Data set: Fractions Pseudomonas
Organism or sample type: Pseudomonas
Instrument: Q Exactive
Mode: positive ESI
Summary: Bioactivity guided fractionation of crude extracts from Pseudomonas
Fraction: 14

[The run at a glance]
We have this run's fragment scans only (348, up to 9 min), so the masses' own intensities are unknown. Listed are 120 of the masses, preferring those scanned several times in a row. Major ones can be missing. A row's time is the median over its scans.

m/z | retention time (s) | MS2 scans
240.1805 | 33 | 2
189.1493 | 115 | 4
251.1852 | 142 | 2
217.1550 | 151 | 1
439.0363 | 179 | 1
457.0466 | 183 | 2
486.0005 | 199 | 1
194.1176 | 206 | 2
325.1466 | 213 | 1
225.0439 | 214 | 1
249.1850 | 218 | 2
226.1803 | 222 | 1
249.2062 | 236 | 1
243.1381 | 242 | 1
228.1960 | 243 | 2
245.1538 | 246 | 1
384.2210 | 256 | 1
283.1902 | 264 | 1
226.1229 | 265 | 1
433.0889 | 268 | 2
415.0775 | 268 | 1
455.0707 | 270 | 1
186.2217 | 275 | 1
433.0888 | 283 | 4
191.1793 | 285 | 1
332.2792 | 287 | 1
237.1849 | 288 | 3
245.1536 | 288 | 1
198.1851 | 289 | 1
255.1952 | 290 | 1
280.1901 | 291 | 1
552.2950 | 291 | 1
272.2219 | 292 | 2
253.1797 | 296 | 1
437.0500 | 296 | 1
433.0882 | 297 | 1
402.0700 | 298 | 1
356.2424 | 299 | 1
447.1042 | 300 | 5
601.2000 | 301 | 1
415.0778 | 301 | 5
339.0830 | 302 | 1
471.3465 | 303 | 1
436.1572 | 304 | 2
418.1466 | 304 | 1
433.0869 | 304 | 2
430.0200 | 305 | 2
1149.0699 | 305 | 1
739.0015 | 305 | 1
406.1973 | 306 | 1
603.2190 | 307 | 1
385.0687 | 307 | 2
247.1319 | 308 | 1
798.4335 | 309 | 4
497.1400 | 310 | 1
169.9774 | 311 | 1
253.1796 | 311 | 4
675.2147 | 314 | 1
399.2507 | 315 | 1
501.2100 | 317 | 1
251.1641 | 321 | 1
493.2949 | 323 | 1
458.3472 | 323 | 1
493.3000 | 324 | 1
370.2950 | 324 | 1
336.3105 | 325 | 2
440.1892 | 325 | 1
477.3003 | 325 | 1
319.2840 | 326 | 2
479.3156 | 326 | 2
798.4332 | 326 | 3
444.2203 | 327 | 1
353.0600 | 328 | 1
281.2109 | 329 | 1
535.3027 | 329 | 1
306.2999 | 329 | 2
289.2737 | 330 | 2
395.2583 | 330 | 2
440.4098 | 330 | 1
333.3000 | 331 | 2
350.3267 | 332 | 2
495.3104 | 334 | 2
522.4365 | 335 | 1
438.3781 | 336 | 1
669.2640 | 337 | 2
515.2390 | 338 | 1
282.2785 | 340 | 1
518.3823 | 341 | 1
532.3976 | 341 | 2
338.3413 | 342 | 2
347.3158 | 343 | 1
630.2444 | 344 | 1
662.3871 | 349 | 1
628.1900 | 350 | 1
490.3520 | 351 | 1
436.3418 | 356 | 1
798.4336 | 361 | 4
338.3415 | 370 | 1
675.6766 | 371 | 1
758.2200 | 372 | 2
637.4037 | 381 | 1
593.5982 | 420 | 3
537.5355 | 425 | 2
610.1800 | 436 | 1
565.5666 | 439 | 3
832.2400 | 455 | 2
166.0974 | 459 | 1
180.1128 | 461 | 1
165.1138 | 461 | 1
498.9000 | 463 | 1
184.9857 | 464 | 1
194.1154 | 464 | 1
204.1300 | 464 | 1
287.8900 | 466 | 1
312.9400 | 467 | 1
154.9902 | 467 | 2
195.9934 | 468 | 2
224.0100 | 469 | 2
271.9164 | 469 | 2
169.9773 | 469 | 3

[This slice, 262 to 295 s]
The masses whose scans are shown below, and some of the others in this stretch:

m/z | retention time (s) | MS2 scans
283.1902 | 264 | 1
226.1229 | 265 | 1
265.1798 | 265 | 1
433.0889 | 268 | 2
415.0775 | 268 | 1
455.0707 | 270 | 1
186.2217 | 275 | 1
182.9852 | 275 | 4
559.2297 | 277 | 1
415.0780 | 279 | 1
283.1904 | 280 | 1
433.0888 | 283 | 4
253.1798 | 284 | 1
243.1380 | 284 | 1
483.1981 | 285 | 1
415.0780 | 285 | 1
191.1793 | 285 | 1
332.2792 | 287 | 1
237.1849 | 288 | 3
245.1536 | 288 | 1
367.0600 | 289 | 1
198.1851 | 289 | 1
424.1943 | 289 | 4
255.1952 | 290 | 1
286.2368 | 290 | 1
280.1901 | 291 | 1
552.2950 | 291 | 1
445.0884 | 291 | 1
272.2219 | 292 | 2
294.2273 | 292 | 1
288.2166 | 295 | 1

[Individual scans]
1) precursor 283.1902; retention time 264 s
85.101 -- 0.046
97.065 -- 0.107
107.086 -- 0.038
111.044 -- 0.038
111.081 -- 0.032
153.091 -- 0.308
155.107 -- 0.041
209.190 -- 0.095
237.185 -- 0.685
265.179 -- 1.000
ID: Likely formula C16H26O4 ([M+H]+, ion C16H27O4+).

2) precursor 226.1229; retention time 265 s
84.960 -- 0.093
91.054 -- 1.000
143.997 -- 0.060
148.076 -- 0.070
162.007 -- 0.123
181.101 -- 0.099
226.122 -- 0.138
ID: Best ion formula, uncertain: C15H16NO+.

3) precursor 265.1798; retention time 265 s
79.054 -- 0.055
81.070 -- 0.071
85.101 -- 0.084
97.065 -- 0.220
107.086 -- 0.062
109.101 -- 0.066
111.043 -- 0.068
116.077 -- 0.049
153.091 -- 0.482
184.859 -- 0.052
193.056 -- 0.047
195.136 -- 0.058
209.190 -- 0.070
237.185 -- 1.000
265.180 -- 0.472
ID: Appears at about the same time as scan 1, and the two masses fit one molecule, C16H26O4, as [M+H]+ there and [M+H-H2O]+ here. So this ion is probably C16H25O3+.

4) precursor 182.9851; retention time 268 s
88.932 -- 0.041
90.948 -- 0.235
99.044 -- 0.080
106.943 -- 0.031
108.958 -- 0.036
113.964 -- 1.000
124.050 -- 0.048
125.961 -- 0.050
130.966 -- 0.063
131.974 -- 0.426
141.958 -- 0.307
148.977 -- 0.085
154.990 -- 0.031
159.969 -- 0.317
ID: Reads as inorganic or metal-containing ion.

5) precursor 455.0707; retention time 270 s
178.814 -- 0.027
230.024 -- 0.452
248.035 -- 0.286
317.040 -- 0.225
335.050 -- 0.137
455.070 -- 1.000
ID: Likely formula C20H20N2O5S2 ([M+Na]+, ion C20H20N2NaO5S2+). This ion alone may not settle the call.

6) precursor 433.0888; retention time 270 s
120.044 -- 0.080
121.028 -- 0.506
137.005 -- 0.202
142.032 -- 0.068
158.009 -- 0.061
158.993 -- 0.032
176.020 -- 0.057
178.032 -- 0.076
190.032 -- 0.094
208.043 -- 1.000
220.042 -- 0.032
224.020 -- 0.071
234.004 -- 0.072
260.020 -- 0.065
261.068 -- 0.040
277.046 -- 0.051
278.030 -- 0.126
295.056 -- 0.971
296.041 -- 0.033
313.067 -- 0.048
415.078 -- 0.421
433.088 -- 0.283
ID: Comes out with scan 5, and together they fit one molecule, C20H20N2O5S2, as [M+Na]+ there and [M+H]+ here. The ion is then C20H21N2O5S2+.

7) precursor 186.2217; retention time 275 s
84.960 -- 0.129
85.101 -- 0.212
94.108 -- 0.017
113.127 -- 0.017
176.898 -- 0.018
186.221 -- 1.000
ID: Composition C12H28N+; not identified further. Class: Organonitrogen compounds.

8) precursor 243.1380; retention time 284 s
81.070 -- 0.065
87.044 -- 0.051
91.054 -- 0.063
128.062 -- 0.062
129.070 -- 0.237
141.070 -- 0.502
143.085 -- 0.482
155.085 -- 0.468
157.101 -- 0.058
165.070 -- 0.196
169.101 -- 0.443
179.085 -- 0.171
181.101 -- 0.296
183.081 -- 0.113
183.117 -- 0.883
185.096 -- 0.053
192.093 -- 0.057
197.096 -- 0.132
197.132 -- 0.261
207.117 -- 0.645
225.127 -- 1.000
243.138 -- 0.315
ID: Composition C16H19O2+; not identified further.
Chance of each structure: 0.38 6-[2-[(E)-3-hydroxybut-1-enyl]phenyl]hex-5-enoic acid, CC(O)C=Cc1ccccc1C=CCCCC(=O)O as [M+H-H2O]+; 0.04 O=C1CCC2(O1)C1CCC2Cc2ccccc2C1 as [M+H]+; 0.03 O=C(O)CCC1(O)C2CCC1Cc1ccccc1C2 as [M+H-H2O]+; 0.55 something else

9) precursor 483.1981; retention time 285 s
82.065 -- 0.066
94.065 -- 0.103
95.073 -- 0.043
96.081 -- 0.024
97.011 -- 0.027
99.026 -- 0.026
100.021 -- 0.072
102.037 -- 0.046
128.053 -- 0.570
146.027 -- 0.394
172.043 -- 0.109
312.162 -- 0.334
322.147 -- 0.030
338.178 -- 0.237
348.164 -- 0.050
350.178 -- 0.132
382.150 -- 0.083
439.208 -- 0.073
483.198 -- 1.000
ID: Precursor loses CO2 to 439.208. By mass alone: 94.065 C6H8N+, 82.065 C5H8N+. Formula candidates: C23H35N2O5S2+ 0.11.

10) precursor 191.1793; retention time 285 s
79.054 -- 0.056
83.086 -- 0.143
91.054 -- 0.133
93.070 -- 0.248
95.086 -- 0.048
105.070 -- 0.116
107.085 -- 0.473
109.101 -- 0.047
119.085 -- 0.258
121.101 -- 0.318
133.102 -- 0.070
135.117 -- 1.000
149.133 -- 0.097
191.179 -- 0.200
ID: Composition C14H23+; not identified further. Possibly formed in the source.

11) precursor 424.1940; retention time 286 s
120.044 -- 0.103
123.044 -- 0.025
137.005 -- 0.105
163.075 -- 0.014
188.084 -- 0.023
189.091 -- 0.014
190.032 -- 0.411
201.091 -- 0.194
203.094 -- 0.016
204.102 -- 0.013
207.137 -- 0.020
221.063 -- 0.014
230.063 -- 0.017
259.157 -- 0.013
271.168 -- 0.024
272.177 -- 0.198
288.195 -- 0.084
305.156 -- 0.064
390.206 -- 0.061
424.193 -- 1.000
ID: Level 4: C25H29NO3S | [M+H]+.

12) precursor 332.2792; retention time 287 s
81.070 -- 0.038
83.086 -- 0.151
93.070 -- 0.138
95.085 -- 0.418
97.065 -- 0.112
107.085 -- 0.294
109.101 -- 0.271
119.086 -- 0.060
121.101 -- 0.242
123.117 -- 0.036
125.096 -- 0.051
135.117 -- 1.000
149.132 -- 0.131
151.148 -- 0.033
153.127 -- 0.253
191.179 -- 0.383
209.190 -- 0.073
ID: Likely formula C18H34O4 ([M+NH4]+, ion C18H38NO4+).
Chance of each structure for C18H34O4 [M+NH4]+: 0.24 CC(C)CC(C)(C#CC(C)(CC(C)C)OCCO)OCCO; 0.76 something else

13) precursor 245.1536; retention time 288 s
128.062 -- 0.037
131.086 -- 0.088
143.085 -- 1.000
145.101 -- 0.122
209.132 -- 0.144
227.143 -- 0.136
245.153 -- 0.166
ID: Composition C16H21O2+; not identified further.

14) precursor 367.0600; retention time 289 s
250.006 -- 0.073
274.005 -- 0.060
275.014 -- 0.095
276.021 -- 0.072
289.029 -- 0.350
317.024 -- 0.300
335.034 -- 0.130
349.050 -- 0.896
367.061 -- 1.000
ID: Precursor loses H2O to 349.050, CH4O to 335.034. Formula candidates: C11H15N2O12+ 0.23; C17H17Cl2N2O3+ 0.13.

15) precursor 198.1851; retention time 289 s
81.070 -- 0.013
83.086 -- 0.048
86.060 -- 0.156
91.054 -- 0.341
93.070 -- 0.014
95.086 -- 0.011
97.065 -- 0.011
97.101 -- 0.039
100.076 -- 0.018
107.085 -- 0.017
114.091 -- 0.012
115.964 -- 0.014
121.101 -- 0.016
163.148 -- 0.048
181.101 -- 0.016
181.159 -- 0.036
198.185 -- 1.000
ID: Precursor loses NH3 to 181.159, H2O + NH3 to 163.148. Tentatively the lipid FA 11:1 amide of methylamine (C12H23NO, [M+H]+).

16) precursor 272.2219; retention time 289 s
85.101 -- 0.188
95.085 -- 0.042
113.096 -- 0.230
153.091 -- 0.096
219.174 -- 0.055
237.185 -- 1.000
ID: Likely formula C15H26O3 ([M+NH4]+, ion C15H30NO3+).

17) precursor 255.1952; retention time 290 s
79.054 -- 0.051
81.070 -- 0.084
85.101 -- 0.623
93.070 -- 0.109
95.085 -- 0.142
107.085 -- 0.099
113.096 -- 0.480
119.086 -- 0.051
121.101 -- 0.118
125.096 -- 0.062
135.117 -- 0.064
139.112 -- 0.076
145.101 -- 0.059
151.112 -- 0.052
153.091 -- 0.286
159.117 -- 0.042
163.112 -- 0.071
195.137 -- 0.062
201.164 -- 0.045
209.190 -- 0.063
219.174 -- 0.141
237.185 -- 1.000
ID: Appears at about the same time as scan 16, and the two masses fit one molecule, C15H26O3, as [M+NH4]+ there and [M+H]+ here. That would make the ion C15H27O3+.

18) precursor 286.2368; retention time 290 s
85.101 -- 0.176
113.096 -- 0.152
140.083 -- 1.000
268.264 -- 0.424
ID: Best ion formula, uncertain: C16H32NO3+.

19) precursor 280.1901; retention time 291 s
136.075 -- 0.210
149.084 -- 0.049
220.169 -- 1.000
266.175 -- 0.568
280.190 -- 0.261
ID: Precursor loses C2H4O2 to 220.169. Likely formula C16H25NO3 ([M+H]+, ion C16H26NO3+). Class: Carboxylic acids and derivatives.

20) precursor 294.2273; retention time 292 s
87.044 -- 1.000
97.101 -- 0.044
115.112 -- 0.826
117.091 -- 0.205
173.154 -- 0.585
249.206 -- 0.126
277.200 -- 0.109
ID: Likely formula C14H28O5 ([M+NH4]+, ion C14H32NO5+).
Chance of each structure for C14H28O5 [M+NH4]+: 0.09 2-[2-(2-butoxypropoxy)propoxy]propyl formate, CCCCOC(C)COC(C)COC(C)COC=O; 0.07 CCCCOCC(C)OCC(C)OCC(C)OC=O (in silico); 0.03 CCCCOCCCOCCCOCCCOC=O (in silico); 0.03 2-[2-(2-butan-2-yloxypropoxy)propoxy]propyl formate, CCC(C)OC(C)COC(C)COC(C)COC=O; 0.78 something else

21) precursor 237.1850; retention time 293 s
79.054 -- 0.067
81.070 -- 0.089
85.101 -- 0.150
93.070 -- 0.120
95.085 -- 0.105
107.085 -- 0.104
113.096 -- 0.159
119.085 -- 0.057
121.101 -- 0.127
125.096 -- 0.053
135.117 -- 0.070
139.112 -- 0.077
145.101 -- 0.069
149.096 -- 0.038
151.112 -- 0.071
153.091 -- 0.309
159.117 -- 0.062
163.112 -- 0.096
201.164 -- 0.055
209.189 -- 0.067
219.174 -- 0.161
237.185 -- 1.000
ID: Comes out with scan 16, and the two masses fit one molecule, C15H26O3, as [M+NH4]+ there and [M+H-H2O]+ here. So this ion is probably C15H25O2+.

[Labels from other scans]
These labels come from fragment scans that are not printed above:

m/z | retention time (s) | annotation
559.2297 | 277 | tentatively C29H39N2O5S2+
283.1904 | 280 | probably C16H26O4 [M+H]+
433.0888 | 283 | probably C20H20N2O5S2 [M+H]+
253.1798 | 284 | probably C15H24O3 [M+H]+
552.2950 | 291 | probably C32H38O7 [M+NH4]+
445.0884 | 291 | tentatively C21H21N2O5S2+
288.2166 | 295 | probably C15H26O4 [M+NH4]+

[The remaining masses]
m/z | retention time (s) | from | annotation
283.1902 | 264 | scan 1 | probably C16H26O4 [M+H]+
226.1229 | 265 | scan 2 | tentatively C15H16NO+
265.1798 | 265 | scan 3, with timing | probably [M+H-H2O]+ of the molecule that gives 283.1902 (C16H26O4)
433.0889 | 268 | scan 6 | probably C20H20N2O5S2 [M+H]+
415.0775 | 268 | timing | probably [M+H-H2O]+ of the molecule that gives 433.0889 (C20H20N2O5S2)
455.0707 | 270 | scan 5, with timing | probably [M+Na]+ of the molecule that gives 433.0889 (C20H20N2O5S2)
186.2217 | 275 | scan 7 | C12H28N+
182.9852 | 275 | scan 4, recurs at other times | probably an inorganic or metal-containing ion (perhaps background, or a peak's tail)
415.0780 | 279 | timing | probably [M+H-H2O]+ of the molecule that gives 433.0888 (C20H20N2O5S2)
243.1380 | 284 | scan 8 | C16H19O2+
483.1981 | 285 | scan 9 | unknown
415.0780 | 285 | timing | probably [M+H-H2O]+ of the molecule that gives 433.0888 (C20H20N2O5S2)
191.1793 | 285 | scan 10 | C14H23+
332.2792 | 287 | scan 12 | probably C18H34O4 [M+NH4]+
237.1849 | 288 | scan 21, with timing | probably [M+H-H2O]+ of the molecule that gives 272.2219 (C15H26O3)
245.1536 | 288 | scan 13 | C16H21O2+
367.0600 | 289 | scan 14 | unknown
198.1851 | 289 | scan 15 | tentatively FA 11:1 amide of methylamine, C12H23NO [M+H]+
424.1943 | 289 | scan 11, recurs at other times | probably C25H29NO3S [M+H]+ (perhaps background, or a peak's tail)
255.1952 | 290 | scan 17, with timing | probably [M+H]+ of the molecule that gives 272.2219 (C15H26O3)
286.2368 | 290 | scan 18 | tentatively C16H32NO3+
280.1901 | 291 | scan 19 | probably C16H25NO3 [M+H]+
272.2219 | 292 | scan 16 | probably C15H26O3 [M+NH4]+
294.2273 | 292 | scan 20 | probably C14H28O5 [M+NH4]+

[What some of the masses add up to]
- At 264 s, 2 masses probably come from one molecule, C16H26O4: 283.1902 [M+H]+ and 265.1798 [M+H-H2O]+.
- At 268 s, 3 masses probably come from one molecule, C20H20N2O5S2: 433.0889 [M+H]+, 455.0707 [M+Na]+ and 415.0775 [M+H-H2O]+.
- At 283 s, 3 masses probably come from one molecule, C20H20N2O5S2: 433.0888 [M+H]+, 415.0780 [M+H-H2O]+ and 415.0780 [M+H-H2O]+.
- At 292 s, 3 masses probably come from one molecule, C15H26O3: 272.2219 [M+NH4]+, 255.1952 [M+H]+ and 237.1849 [M+H-H2O]+.